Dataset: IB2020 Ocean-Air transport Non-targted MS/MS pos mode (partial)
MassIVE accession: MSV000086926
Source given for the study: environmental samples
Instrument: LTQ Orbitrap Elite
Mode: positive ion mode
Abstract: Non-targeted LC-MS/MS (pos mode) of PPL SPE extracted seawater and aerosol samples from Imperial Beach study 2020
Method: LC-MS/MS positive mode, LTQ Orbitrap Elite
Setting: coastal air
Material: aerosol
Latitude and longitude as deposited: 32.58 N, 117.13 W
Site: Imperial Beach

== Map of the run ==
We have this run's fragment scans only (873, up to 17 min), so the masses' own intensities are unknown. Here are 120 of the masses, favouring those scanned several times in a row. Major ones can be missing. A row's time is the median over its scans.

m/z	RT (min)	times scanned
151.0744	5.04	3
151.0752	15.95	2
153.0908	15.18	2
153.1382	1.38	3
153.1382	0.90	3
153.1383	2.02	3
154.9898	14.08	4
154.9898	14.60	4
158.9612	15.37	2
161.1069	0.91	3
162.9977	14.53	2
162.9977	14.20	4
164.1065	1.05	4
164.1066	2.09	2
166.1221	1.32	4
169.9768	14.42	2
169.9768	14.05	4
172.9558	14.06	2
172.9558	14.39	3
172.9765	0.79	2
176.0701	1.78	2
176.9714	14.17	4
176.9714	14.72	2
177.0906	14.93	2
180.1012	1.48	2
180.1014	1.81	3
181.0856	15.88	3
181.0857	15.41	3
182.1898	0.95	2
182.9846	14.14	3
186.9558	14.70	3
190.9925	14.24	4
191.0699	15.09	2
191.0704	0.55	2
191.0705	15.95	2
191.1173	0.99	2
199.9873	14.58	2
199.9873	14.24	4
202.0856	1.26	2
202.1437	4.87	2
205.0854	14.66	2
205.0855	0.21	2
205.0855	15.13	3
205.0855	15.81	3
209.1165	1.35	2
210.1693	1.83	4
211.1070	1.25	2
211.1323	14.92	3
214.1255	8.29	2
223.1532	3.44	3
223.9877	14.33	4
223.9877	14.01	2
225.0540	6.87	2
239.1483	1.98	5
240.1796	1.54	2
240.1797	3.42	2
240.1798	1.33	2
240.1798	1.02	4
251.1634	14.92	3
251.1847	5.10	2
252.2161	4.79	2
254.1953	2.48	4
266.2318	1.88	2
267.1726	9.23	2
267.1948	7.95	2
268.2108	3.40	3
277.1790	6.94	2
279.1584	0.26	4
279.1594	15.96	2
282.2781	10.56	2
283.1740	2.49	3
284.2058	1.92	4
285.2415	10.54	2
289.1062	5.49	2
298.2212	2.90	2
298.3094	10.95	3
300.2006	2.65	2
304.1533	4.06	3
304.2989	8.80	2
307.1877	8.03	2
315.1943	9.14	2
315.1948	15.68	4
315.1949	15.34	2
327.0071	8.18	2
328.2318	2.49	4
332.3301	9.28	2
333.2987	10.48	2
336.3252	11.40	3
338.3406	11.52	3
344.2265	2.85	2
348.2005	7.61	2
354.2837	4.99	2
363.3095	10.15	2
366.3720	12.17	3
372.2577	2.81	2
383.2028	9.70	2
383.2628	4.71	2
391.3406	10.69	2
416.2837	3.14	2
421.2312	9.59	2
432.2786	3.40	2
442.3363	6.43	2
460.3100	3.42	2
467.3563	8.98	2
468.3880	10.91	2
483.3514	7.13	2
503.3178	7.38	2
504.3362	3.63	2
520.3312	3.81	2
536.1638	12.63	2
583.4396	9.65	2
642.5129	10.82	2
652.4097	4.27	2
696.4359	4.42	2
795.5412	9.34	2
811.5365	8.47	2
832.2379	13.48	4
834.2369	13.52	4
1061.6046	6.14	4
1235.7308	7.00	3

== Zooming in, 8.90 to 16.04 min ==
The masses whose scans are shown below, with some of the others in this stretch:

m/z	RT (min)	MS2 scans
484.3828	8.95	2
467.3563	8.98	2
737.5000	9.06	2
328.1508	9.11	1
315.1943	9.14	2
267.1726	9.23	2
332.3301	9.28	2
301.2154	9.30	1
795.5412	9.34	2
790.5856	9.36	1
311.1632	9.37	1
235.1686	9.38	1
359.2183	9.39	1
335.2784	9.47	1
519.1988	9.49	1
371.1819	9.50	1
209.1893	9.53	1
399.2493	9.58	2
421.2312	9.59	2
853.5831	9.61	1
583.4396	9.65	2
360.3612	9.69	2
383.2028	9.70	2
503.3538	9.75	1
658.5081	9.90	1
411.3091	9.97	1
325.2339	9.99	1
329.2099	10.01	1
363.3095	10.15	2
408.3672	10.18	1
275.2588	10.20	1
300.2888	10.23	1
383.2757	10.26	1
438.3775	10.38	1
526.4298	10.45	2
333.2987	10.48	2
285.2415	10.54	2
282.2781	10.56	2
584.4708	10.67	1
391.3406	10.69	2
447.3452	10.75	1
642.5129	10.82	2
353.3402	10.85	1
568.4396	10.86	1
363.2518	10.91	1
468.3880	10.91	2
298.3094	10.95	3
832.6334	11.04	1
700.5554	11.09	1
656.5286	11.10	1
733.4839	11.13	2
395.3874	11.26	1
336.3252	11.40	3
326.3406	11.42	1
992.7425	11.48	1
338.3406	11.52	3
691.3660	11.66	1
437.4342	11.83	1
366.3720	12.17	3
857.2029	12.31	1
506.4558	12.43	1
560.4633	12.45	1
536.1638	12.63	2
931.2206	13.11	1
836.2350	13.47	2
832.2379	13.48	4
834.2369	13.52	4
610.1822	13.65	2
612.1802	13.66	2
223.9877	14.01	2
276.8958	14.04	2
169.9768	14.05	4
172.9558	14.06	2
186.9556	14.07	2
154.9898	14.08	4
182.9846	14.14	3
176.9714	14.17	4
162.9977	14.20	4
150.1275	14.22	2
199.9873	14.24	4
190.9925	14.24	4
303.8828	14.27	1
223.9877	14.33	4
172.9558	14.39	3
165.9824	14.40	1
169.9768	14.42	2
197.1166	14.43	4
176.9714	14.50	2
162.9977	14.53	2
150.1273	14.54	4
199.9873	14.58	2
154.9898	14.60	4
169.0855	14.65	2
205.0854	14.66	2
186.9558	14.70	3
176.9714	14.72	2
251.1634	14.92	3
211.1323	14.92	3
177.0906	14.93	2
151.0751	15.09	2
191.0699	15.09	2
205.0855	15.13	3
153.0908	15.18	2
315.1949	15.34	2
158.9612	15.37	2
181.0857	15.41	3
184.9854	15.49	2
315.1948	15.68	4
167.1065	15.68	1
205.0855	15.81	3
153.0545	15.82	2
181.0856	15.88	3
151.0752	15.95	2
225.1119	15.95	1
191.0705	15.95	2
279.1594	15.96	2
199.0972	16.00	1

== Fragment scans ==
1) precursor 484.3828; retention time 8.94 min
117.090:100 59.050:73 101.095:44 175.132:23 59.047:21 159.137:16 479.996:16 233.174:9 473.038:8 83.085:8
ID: C24H54NO8+; most likely C24H50O8 as [M+NH4]+. No structure assigned. (p = 0.94). Class: Organooxygen compounds.
Possible structures for C24H50O8 [M+NH4]+ (probability): CCCOC(C)COC(C)COC(C)COC(C)COC(C)COC(C)COC(C)CO 27%; CC(O)COC(C)COC(C)COC(C)COC(C)COC(C)COC(C)COC(C)C (in silico) 13%; none of these 60%
Annotated peaks: 233.174 C12H25O4+; 175.132 C9H19O3+; 159.137 C9H19O2+; 117.090 C6H13O2+; 101.095 C6H13O+; 83.085 C6H11+; 59.050 C3H7O+

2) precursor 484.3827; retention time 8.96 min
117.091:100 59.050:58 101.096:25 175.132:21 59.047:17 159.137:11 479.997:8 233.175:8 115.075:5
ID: C24H54NO8+; most likely C24H50O8 as [M+NH4]+. No structure assigned. (p = 0.95). Class: Organooxygen compounds.
Possible structures for C24H50O8 [M+NH4]+ (probability): CCCOC(C)COC(C)COC(C)COC(C)COC(C)COC(C)COC(C)CO 27%; CC(O)COC(C)COC(C)COC(C)COC(C)COC(C)COC(C)COC(C)C (in silico) 13%; none of these 60%
Annotated peaks: 175.132 C9H19O3+; 159.137 C9H19O2+; 117.091 C6H13O2+; 115.075 C6H11O2+; 101.096 C6H13O+; 59.050 C3H7O+

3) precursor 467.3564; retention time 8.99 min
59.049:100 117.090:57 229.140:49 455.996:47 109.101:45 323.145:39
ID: The ion is C24H51O8+. Another ion of the same compound would help confirm this. (p = 0.92).
Annotated peaks: 117.090 C6H13O2+; 109.101 C8H13+; 59.049 C3H7O+

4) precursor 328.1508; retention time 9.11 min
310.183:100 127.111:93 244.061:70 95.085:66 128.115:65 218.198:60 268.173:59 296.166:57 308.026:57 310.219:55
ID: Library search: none. Formula: undetermined. Low-mass fragments fit 127.111 C8H15O+, 95.085 C7H11+.

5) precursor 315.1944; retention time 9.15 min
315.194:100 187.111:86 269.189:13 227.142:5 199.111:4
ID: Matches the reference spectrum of 1,4a-dimethyl-9-oxo-7-propan-2-yl-3,4,10,10a-tetrahydro-2H-phenanthrene-1-carboxylic acid. Formula C20H26O3, ion [M+H]+, structure CC(C)c1ccc2c(c1)C(=O)CC1C(C)(C(=O)O)CCCC21C. (Prenol lipids).
Annotated peaks: 315.194 C20H27O3+ (precursor); 269.189 C19H25O+ (loss of CH2O2); 227.142 C16H19O+ (loss of C4H8O2); 199.111 C14H15O+; 187.111 C13H15O+

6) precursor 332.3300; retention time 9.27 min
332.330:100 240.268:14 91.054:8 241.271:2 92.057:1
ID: [M]+ of C23H42N: Benzyl-dimethyl-tetradecylammonium, CCCCCCCCCCCCCC[N+](C)(C)Cc1ccccc1, or an isomer much like it. (p = 0.97). Class: Benzene and substituted derivatives.
Annotated peaks: 332.330 C23H42N+ (precursor); 240.268 C16H34N+ (loss of C7H8); 91.054 C7H7+

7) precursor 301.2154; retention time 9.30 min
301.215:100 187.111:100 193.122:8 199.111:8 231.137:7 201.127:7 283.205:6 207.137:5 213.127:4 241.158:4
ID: C20H29O2+; most likely C20H28O2 as [M+H]+. No structure assigned. (p = 0.84).
Annotated peaks: 301.215 C20H29O2+ (precursor); 283.205 C20H27O+ (loss of H2O); 231.137 C15H19O2+ (loss of C5H10); 213.127 C15H17O+ (loss of C5H12O); 207.137 C13H19O2+ (loss of C7H10); 201.127 C14H17O+; 199.111 C14H15O+; 193.122 C12H17O2+; 187.111 C13H15O+

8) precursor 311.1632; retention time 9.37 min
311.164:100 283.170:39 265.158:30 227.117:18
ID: The ion is C20H23O3+. This scan alone may not settle the call.

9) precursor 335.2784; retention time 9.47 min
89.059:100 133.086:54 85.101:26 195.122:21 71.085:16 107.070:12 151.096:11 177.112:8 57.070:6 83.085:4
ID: C18H39O5+; most likely C18H38O5 as [M+H]+. No structure assigned. (p = 0.97). Class: Organooxygen compounds.
Annotated peaks: 195.122 C8H19O5+; 151.096 C6H15O4+; 107.070 C4H11O3+; 85.101 C6H13+; 71.085 C5H11+; 57.070 C4H9+

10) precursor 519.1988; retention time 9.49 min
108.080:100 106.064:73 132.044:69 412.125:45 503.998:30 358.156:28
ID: C29H26F3N4O2+; most likely C29H25F3N4O2 as [M+H]+. No structure assigned. (p = 0.83). Class: Benzene and substituted derivatives.
Annotated peaks: 132.044 C8H6NO+; 108.080 C7H10N+; 106.064 C7H8N+

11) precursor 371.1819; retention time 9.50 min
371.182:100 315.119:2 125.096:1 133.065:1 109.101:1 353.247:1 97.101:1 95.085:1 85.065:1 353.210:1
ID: C20H28NaO5+; most likely C20H28O5 as [M+Na]+. No structure assigned. (p = 0.93).
Annotated peaks: 371.182 C20H28NaO5+ (precursor); 315.119 C16H20NaO5+ (loss of C4H8); 133.065 C9H9O+; 125.096 C8H13O+; 109.101 C8H13+; 97.101 C7H13+; 95.085 C7H11+; 85.065 C5H9O+

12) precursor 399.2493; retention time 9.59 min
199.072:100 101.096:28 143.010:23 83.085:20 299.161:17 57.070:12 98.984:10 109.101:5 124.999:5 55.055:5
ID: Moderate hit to Tri(butoxyethyl)phosphate, CCCCOCCOP(=O)(OCCOCCCC)OCCOCCCC; C18H39O7P as [M+H]+. The formula is firmer than the structure. Class: Organic acids and derivatives / Organic phosphoric acids and derivatives.
Annotated peaks: 299.161 C12H28O6P+; 199.072 C6H16O5P+; 143.010 C2H8O5P+; 124.999 C2H6O4P+; 101.096 C6H13O+; 98.984 H4O4P+; 83.085 C6H11+; 57.070 C4H9+

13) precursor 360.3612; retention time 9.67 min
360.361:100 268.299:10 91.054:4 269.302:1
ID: [M]+ of C25H46N: Cetalkonium, CCCCCCCCCCCCCCCC[N+](C)(C)Cc1ccccc1, or an isomer much like it. (p = 0.97). Class: Benzene and substituted derivatives.
Annotated peaks: 360.361 C25H46N+ (precursor); 268.299 C18H38N+ (loss of C7H8); 91.054 C7H7+

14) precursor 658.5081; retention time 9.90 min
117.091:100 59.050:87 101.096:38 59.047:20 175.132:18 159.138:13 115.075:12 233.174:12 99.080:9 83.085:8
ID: C33H72NO11+; most likely C33H68O11 as [M+NH4]+. No structure assigned. (p = 0.96). Class: Organooxygen compounds.
Possible structures for C33H68O11 [M+NH4]+ (probability): CCCOC(C)COC(C)COC(C)COC(C)COC(C)COC(C)COC(C)COC(C)COC(C)COC(C)CO 27%; CC(O)COC(C)COC(C)COC(C)COC(C)COC(C)COC(C)COC(C)COC(C)COC(C)COC(C)C (in silico) 13%; none of these 60%
Annotated peaks: 233.174 C12H25O4+; 175.132 C9H19O3+; 159.138 C9H19O2+; 117.091 C6H13O2+; 115.075 C6H11O2+; 101.096 C6H13O+; 99.080 C6H11O+; 83.085 C6H11+; 59.050 C3H7O+

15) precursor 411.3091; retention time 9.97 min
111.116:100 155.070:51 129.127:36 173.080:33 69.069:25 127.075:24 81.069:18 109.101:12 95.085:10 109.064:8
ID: The ion is C24H43O5+. (p = 0.91).
Annotated peaks: 173.080 C8H13O4+; 155.070 C8H11O3+; 129.127 C8H17O+; 127.075 C7H11O2+; 111.116 C8H15+; 109.101 C8H13+; 109.064 C7H9O+; 95.085 C7H11+; 81.069 C6H9+; 69.069 C5H9+

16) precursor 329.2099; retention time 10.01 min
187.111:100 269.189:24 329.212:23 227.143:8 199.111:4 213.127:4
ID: The ion is C21H29O3+. (p = 1.00). Class: Prenol lipids.
Annotated peaks: 329.212 C21H29O3+ (precursor); 269.189 C19H25O+ (loss of C2H4O2); 227.143 C16H19O+; 187.111 C13H15O+

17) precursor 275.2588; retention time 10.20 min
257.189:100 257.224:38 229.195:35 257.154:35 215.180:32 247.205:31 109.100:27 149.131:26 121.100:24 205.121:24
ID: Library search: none. Formula: undetermined.

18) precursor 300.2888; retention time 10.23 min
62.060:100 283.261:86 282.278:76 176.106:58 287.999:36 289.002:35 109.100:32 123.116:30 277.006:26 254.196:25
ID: NAE 16:0, C18H37NO2, [M+H]+; N-acylethanolamine by its class-specific fragments.
Annotated peaks: 283.261 C18H35O2+ (loss of NH3); 282.278 C18H36NO+ (loss of H2O); 123.116 C9H15+; 109.100 C8H13+; 62.060 C2H8NO+

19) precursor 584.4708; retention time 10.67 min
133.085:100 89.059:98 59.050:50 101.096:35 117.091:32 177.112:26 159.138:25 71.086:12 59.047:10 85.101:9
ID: C30H66NO9+; most likely C30H62O9 as [M+NH4]+. No structure assigned. (p = 0.95). Class: Organooxygen compounds.
Annotated peaks: 177.112 C8H17O4+; 159.138 C9H19O2+; 133.085 C6H13O3+; 117.091 C6H13O2+; 101.096 C6H13O+; 89.059 C4H9O2+; 85.101 C6H13+; 71.086 C5H11+; 59.050 C3H7O+

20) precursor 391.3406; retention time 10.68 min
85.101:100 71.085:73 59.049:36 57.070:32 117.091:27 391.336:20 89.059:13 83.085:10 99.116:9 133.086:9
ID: C22H47O5+; most likely C22H46O5 as [M+H]+. No structure assigned. (p = 0.96). Class: Organooxygen compounds.
Annotated peaks: 391.336 C22H47O5+ (precursor); 117.091 C6H13O2+; 99.116 C7H15+; 85.101 C6H13+; 83.085 C6H11+; 71.085 C5H11+; 59.049 C3H7O+; 57.070 C4H9+

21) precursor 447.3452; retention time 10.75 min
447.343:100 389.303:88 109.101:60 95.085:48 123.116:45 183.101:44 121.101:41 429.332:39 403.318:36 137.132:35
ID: The ion is C28H47O4+. (p = 0.99).
Annotated peaks: 447.343 C28H47O4+ (precursor); 403.318 C26H43O3+ (loss of C2H4O); 389.303 C25H41O3+ (loss of C3H6O); 183.101 C10H15O3+; 137.132 C10H17+; 123.116 C9H15+; 121.101 C9H13+; 109.101 C8H13+; 95.085 C7H11+

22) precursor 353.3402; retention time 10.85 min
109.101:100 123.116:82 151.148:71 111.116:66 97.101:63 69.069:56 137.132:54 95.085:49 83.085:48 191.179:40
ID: C23H45O2+; most likely C23H44O2 as [M+H]+. No structure assigned. (p = 0.91).
Annotated peaks: 191.179 C14H23+; 151.148 C11H19+; 137.132 C10H17+; 123.116 C9H15+; 111.116 C8H15+; 109.101 C8H13+; 97.101 C7H13+; 95.085 C7H11+; 83.085 C6H11+; 69.069 C5H9+

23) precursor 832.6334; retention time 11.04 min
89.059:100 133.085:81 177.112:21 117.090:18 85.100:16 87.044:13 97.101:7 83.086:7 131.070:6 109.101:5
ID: C42H90NO14+; most likely C42H86O14 as [M+NH4]+. No structure assigned. (p = 0.93). Class: Organooxygen compounds.
Annotated peaks: 177.112 C8H17O4+; 133.085 C6H13O3+; 131.070 C6H11O3+; 117.090 C6H13O2+; 109.101 C8H13+; 97.101 C7H13+; 89.059 C4H9O2+; 87.044 C4H7O2+; 85.100 C6H13+; 83.086 C6H11+

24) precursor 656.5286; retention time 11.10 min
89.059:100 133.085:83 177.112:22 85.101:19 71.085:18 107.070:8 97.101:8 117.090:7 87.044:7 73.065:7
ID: C34H74NO10+; most likely C34H70O10 as [M+NH4]+. No structure assigned. (p = 0.96). Class: Organooxygen compounds.
Possible structures for C34H70O10 [M+NH4]+ (probability): CCCCCCCCCCCCCCCCOCCOCCOCCOCCOCCOCCOCCOCCOCCO 58%; none of these 42%
Annotated peaks: 117.090 C6H13O2+; 107.070 C4H11O3+; 97.101 C7H13+; 87.044 C4H7O2+; 85.101 C6H13+; 73.065 C4H9O+; 71.085 C5H11+

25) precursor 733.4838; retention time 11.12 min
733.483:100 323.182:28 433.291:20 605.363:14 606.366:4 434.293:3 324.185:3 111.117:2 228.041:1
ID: C40H70NaO10+; most likely C40H70O10 as [M+Na]+. No structure assigned. (p = 0.91).
Annotated peaks: 733.483 C40H70NaO10+ (precursor); 605.363 C32H54NaO9+; 433.291 C24H42NaO5+; 323.182 C16H28NaO5+; 111.117 C8H15+

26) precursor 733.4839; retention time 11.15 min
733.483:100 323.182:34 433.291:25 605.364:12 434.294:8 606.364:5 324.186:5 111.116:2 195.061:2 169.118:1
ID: C40H70NaO10+; most likely C40H70O10 as [M+Na]+. No structure assigned. (p = 0.91).
Annotated peaks: 733.483 C40H70NaO10+ (precursor); 605.364 C32H54NaO9+; 433.291 C24H42NaO5+; 323.182 C16H28NaO5+; 195.061 C8H12NaO4+; 111.116 C8H15+

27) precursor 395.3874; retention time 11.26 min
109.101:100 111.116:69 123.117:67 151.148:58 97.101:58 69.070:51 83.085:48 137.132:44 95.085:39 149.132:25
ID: C26H51O2+; most likely C26H50O2 as [M+H]+. No structure assigned. (p = 0.81).
Annotated peaks: 151.148 C11H19+; 149.132 C11H17+; 137.132 C10H17+; 123.117 C9H15+; 111.116 C8H15+; 109.101 C8H13+; 97.101 C7H13+; 95.085 C7H11+; 83.085 C6H11+; 69.070 C5H9+

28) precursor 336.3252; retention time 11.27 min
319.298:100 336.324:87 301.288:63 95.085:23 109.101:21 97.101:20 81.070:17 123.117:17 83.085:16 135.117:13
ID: The ion is C22H42NO+. (p = 0.99).
Annotated peaks: 336.324 C22H42NO+ (precursor); 319.298 C22H39O+ (loss of NH3); 301.288 C22H37+ (loss of H2O + NH3); 135.117 C10H15+; 123.117 C9H15+; 109.101 C8H13+; 97.101 C7H13+; 95.085 C7H11+; 83.085 C6H11+; 81.070 C6H9+

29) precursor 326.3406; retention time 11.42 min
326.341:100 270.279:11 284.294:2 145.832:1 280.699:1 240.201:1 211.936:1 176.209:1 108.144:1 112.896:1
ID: Best ion formula, uncertain: C21H44NO+. (p = 0.90).
Annotated peaks: 326.341 C21H44NO+ (precursor); 284.294 C18H38NO+ (loss of C3H6); 270.279 C17H36NO+ (loss of C4H8)

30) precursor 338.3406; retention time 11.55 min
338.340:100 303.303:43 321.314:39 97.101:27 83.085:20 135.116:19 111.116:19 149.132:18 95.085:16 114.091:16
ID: Lipid FA 22:1 amide (C22H43NO, [M+H]+), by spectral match. (fatty acid amide).
Annotated peaks: 338.340 C22H44NO+ (precursor); 321.314 C22H41O+ (loss of NH3); 303.303 C22H39+ (loss of H2O + NH3); 149.132 C11H17+; 135.116 C10H15+; 114.091 C6H12NO+; 111.116 C8H15+; 97.101 C7H13+; 95.085 C7H11+; 83.085 C6H11+

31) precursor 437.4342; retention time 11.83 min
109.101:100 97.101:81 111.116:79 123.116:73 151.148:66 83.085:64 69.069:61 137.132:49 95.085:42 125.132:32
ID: C29H57O2+; most likely C29H56O2 as [M+H]+. No structure assigned. (p = 0.84).
Annotated peaks: 151.148 C11H19+; 137.132 C10H17+; 125.132 C9H17+; 123.116 C9H15+; 111.116 C8H15+; 109.101 C8H13+; 97.101 C7H13+; 95.085 C7H11+; 83.085 C6H11+; 69.069 C5H9+

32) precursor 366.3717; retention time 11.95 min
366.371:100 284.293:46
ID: The ion is C24H48NO+. (p = 0.98).
Possible structures for C24H47NO [M+H]+ (probability): N-cyclohexyloctadecanamide, CCCCCCCCCCCCCCCCCC(=O)NC1CCCCC1 14%; N-(3-ethylcyclobutyl)octadecanamide, CCCCCCCCCCCCCCCCCC(=O)NC1CC(CC)C1 4%; none of these 82%
Annotated peaks: 366.371 C24H48NO+ (precursor); 284.293 C18H38NO+ (loss of C6H10)

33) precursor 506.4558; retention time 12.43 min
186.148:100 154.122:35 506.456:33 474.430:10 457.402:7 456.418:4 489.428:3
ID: C32H60NO3+; most likely C32H59NO3 as [M+H]+. No structure assigned. (p = 0.89).
Possible structures for C32H59NO3 [M+H]+ (probability): CCCCCCCCC=CCCCCCCCCCCCC(=O)NCC1(CC(=O)OC)CCCCC1 (in silico) 20%; none of these 80%
Annotated peaks: 506.456 C32H60NO3+ (precursor); 474.430 C31H56NO2+ (loss of CH4O); 457.402 C31H53O2+; 456.418 C31H54NO+; 186.148 C10H20NO2+; 154.122 C9H16NO+

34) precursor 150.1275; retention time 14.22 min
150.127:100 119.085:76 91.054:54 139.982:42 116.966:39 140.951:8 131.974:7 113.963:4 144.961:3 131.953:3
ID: The ion is C10H16N+. (p = 1.00). Class: Benzene and substituted derivatives.
Annotated peaks: 150.127 C10H16N+ (precursor); 119.085 C9H11+ (loss of CH5N); 91.054 C7H7+ (loss of C3H9N)

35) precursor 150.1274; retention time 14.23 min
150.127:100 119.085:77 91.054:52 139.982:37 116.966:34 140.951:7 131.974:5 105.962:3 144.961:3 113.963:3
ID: The ion is C10H16N+. (p = 1.00). Class: Benzene and substituted derivatives.
Annotated peaks: 150.127 C10H16N+ (precursor); 119.085 C9H11+ (loss of CH5N); 91.054 C7H7+ (loss of C3H9N)

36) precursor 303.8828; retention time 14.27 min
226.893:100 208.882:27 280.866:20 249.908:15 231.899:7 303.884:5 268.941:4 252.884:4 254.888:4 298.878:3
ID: Likely inorganic or metal-containing ion. (p = 0.80)

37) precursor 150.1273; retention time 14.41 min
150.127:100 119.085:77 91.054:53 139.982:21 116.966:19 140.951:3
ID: The ion is C10H16N+. (p = 1.00). Class: Benzene and substituted derivatives.
Annotated peaks: 150.127 C10H16N+ (precursor); 119.085 C9H11+ (loss of CH5N); 91.054 C7H7+ (loss of C3H9N)

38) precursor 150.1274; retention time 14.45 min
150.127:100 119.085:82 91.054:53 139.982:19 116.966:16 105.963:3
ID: The ion is C10H16N+. (p = 1.00). Class: Benzene and substituted derivatives.
Annotated peaks: 150.127 C10H16N+ (precursor); 119.085 C9H11+ (loss of CH5N); 91.054 C7H7+ (loss of C3H9N)

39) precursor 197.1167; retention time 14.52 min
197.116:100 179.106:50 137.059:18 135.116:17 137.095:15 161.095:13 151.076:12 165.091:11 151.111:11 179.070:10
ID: The ion is C11H17O3+. (p = 1.00).
Annotated peaks: 197.116 C11H17O3+ (precursor); 179.106 C11H15O2+ (loss of H2O); 165.091 C10H13O2+ (loss of CH4O); 161.095 C11H13O+ (loss of 2 H2O); 151.111 C10H15O+ (loss of CH2O2); 151.076 C9H11O2+ (loss of C2H6O); 137.095 C9H13O+ (loss of C2H4O2); 137.059 C8H9O2+ (loss of C3H8O); 135.116 C10H15+ (loss of CH2O3)

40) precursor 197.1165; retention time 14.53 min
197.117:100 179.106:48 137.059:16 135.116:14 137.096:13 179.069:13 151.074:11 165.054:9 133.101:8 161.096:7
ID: The ion is C11H17O3+. (p = 1.00). Class: Benzofurans.
Annotated peaks: 197.117 C11H17O3+ (precursor); 179.106 C11H15O2+ (loss of H2O); 161.096 C11H13O+ (loss of 2 H2O); 151.074 C9H11O2+ (loss of C2H6O); 137.096 C9H13O+ (loss of C2H4O2); 137.059 C8H9O2+ (loss of C3H8O); 135.116 C10H15+ (loss of CH2O3); 133.101 C10H13+ (loss of CH2O2 + H2O)

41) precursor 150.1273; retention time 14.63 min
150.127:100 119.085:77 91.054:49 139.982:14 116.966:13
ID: The ion is C10H16N+. (p = 1.00). Class: Benzene and substituted derivatives.
Annotated peaks: 150.127 C10H16N+ (precursor); 119.085 C9H11+ (loss of CH5N); 91.054 C7H7+ (loss of C3H9N)

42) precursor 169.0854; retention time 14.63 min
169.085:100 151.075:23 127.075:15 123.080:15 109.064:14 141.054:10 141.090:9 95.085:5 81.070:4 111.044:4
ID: C9H13O3+; most likely C9H12O3 as [M+H]+. No structure assigned. (p = 0.82).
Possible structures for C9H12O3 [M+H]+ (probability): 3-methyl-2-(3-oxobutyl)-2H-furan-5-one, CC(=O)CCC1OC(=O)C=C1C 11%; 3,5-dimethyl-5-(2-oxopropyl)furan-2-one, CC(=O)CC1(C)C=C(C)C(=O)O1 4%; 8-oxaspiro[4.5]decane-7,9-dione, O=C1CC2(CCCC2)CC(=O)O1 3%; none of these 82%
Annotated peaks: 169.085 C9H13O3+ (precursor); 151.075 C9H11O2+ (loss of H2O); 141.090 C8H13O2+ (loss of CO); 141.054 C7H9O3+ (loss of C2H4); 127.075 C7H11O2+ (loss of C2H2O); 123.080 C8H11O+ (loss of CH2O2); 111.044 C6H7O2+ (loss of C3H6O); 109.064 C7H9O+ (loss of C2H4O2); 95.085 C7H11+ (loss of C2H2O3); 81.070 C6H9+ (loss of C3H4O3)

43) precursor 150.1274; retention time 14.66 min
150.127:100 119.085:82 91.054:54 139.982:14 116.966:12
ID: The ion is C10H16N+. (p = 1.00). Class: Benzene and substituted derivatives.
Annotated peaks: 150.127 C10H16N+ (precursor); 119.085 C9H11+ (loss of CH5N); 91.054 C7H7+ (loss of C3H9N)

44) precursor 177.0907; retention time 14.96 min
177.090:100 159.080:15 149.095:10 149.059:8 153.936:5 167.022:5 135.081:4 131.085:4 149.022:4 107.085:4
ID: The ion is C11H13O2+. (p = 0.99).
Annotated peaks: 177.090 C11H13O2+ (precursor); 159.080 C11H11O+ (loss of H2O); 149.095 C10H13O+ (loss of CO); 149.059 C9H9O2+ (loss of C2H4); 135.081 C9H11O+ (loss of C2H2O); 131.085 C10H11+ (loss of CH2O2); 107.085 C8H11+ (loss of C3H2O2)

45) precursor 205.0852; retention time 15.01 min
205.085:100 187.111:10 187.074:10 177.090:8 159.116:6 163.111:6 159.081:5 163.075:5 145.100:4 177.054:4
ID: The ion is C12H13O3+. (p = 0.98).
Annotated peaks: 205.085 C12H13O3+ (precursor); 187.074 C12H11O2+ (loss of H2O); 177.090 C11H13O2+ (loss of CO); 177.054 C10H9O3+ (loss of C2H4); 163.075 C10H11O2+ (loss of C2H2O); 159.081 C11H11O+ (loss of CH2O2)

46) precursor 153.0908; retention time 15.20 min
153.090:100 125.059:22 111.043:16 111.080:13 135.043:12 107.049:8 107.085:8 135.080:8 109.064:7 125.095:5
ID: The ion is C9H13O2+. This scan alone may not settle the call. (p = 0.96).
Annotated peaks: 153.090 C9H13O2+ (precursor); 135.080 C9H11O+ (loss of H2O); 125.095 C8H13O+ (loss of CO); 125.059 C7H9O2+ (loss of C2H4); 111.080 C7H11O+ (loss of C2H2O); 111.043 C6H7O2+ (loss of C3H6); 109.064 C7H9O+ (loss of C2H4O); 107.085 C8H11+ (loss of CH2O2); 107.049 C7H7O+ (loss of C2H6O)

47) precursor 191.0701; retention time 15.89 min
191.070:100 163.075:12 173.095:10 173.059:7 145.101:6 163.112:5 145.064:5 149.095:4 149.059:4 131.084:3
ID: Best ion formula, uncertain: C11H11O3+. (p = 0.82).
Annotated peaks: 191.070 C11H11O3+ (precursor); 173.059 C11H9O2+ (loss of H2O); 163.075 C10H11O2+ (loss of CO); 149.059 C9H9O2+ (loss of C2H2O); 145.064 C10H9O+ (loss of CH2O2)

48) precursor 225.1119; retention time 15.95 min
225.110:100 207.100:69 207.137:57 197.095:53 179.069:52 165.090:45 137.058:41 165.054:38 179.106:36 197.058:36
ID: Best ion formula, uncertain: C12H17O4+. (p = 0.61).
Annotated peaks: 225.110 C12H17O4+ (precursor); 207.100 C12H15O3+ (loss of H2O); 179.106 C11H15O2+ (loss of CH2O2); 179.069 C10H11O3+ (loss of C2H6O); 165.090 C10H13O2+ (loss of C2H4O2); 165.054 C9H9O3+ (loss of C3H8O); 137.058 C8H9O2+ (loss of C4H8O2)

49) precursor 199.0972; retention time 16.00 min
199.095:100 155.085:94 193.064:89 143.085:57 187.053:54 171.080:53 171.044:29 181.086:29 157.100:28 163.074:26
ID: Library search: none. Formula: undetermined. Neutral losses: H2O to 181.086. Low-mass fragments fit 157.100 C12H13+, 155.085 C12H11+, 143.085 C11H11+.

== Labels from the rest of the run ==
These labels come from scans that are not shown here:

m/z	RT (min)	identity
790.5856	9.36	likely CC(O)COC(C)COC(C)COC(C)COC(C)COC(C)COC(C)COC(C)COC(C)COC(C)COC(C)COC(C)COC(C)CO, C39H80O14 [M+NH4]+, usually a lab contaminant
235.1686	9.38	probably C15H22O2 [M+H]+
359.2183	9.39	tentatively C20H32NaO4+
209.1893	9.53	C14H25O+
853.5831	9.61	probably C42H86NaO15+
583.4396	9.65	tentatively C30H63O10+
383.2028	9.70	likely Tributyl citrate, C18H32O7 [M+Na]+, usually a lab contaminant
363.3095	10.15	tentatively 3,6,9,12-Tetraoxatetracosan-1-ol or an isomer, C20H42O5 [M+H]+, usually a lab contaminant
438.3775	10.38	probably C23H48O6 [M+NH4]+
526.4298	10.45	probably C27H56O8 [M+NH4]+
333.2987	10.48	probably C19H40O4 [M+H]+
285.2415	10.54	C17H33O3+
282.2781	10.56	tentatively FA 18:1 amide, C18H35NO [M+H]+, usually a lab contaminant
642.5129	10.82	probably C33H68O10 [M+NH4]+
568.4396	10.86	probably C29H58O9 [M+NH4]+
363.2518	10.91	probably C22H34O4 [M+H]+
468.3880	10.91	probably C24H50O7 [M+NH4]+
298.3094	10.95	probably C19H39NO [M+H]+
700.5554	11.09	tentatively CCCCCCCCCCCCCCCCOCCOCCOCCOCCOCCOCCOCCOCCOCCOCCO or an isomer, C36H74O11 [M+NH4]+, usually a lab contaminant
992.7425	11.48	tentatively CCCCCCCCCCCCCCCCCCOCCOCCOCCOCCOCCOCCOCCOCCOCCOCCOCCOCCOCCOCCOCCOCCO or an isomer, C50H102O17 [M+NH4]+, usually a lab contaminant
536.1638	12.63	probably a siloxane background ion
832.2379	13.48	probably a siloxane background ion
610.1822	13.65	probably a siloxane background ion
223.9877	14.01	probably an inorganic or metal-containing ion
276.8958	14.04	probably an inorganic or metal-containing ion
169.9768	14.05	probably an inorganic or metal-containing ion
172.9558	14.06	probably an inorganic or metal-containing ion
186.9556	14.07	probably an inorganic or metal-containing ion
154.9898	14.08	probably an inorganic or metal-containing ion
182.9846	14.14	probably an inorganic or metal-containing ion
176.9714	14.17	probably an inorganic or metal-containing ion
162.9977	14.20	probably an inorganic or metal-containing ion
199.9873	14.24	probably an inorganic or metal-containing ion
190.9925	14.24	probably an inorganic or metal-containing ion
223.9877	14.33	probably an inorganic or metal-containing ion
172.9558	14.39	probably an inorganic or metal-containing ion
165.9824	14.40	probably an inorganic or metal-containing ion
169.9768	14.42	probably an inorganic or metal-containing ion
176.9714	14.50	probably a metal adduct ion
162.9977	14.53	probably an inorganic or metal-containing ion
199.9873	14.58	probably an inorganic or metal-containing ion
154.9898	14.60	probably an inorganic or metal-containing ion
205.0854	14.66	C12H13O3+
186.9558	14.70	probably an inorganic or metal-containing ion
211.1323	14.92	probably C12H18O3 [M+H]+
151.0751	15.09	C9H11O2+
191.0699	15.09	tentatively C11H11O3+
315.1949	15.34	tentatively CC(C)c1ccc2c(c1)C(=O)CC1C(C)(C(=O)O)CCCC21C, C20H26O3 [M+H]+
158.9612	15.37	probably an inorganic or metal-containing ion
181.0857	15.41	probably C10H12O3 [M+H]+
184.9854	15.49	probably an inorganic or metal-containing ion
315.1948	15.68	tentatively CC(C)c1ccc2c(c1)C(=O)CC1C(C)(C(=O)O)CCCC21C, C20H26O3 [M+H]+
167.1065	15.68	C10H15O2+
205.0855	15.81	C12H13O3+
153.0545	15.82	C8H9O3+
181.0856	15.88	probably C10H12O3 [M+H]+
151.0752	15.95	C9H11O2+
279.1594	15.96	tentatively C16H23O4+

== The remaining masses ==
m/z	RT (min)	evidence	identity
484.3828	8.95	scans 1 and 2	probably C24H50O8 [M+NH4]+
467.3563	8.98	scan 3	probably C24H51O8+
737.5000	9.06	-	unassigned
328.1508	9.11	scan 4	unassigned
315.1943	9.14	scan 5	putatively 1,4a-dimethyl-9-oxo-7-propan-2-yl-3,4,10,10a-tetrahydro-2H-phenanthrene-1-carboxylic acid, C20H26O3 [M+H]+
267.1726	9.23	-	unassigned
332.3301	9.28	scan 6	Benzyl-dimethyl-tetradecylammonium or an isomer, C23H42N [M]+, usually a lab contaminant
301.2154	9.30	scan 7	probably C20H28O2 [M+H]+
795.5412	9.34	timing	probably [M+Na]+ of the molecule that gives 790.5856 (C39H80O14), usually a lab contaminant
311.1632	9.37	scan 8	probably C20H23O3+
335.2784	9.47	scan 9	probably C18H38O5 [M+H]+
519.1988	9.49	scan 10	probably C29H25F3N4O2 [M+H]+
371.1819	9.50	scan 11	probably C20H28O5 [M+Na]+
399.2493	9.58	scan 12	tentatively Tri(butoxyethyl)phosphate or an isomer, C18H39O7P [M+H]+, usually a lab contaminant
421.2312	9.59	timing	probably [M+Na]+ of the molecule that gives 399.2493 (tentatively Tri(butoxyethyl)phosphate or an isomer), usually a lab contaminant
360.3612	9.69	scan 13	Cetalkonium or an isomer, C25H46N [M]+, usually a lab contaminant
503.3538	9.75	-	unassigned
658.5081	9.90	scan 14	probably C33H68O11 [M+NH4]+
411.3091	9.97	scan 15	C24H43O5+
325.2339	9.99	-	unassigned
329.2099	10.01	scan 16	C21H29O3+
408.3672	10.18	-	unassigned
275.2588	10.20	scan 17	unassigned
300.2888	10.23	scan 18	NAE 16:0, C18H37NO2 [M+H]+
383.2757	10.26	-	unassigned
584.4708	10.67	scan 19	probably C30H62O9 [M+NH4]+
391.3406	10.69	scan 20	probably C22H46O5 [M+H]+
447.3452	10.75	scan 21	C28H47O4+
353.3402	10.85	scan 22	probably C23H44O2 [M+H]+
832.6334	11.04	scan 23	probably C42H86O14 [M+NH4]+
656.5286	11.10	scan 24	probably C34H70O10 [M+NH4]+
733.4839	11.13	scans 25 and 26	probably C40H70O10 [M+Na]+
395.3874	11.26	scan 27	probably C26H50O2 [M+H]+
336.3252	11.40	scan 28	C22H42NO+
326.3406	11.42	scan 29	tentatively C21H44NO+
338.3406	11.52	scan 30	putatively FA 22:1 amide, C22H43NO [M+H]+, usually a lab contaminant
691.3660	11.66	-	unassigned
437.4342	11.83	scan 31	probably C29H56O2 [M+H]+
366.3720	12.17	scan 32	C24H48NO+
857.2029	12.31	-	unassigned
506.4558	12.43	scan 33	probably C32H59NO3 [M+H]+
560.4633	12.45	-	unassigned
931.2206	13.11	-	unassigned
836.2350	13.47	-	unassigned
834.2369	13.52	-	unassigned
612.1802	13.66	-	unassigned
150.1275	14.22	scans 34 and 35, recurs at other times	C10H16N+ (perhaps background, or a peak's tail)
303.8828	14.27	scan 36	probably an inorganic or metal-containing ion
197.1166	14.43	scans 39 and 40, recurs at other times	C11H17O3+ (perhaps background, or a peak's tail)
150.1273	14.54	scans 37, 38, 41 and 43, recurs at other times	C10H16N+ (perhaps background, or a peak's tail)
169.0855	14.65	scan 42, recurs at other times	probably C9H12O3 [M+H]+ (perhaps background, or a peak's tail)
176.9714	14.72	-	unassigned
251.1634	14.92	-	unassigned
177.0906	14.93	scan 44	C11H13O2+
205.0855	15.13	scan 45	C12H13O3+
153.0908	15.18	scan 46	probably C9H13O2+
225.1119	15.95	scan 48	tentatively C12H17O4+
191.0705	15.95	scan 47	tentatively C11H11O3+
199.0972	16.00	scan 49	unassigned

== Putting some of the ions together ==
- At 9.36 min, 2 masses probably come from one molecule, likely CC(O)COC(C)COC(C)COC(C)COC(C)COC(C)COC(C)COC(C)COC(C)COC(C)COC(C)COC(C)COC(C)CO (C39H80O14), usually a lab contaminant: 790.5856 [M+NH4]+ and 795.5412 [M+Na]+.
- At 9.58 min, 2 masses probably come from one molecule, tentatively Tri(butoxyethyl)phosphate or an isomer (C18H39O7P), usually a lab contaminant: 399.2493 [M+H]+ and 421.2312 [M+Na]+.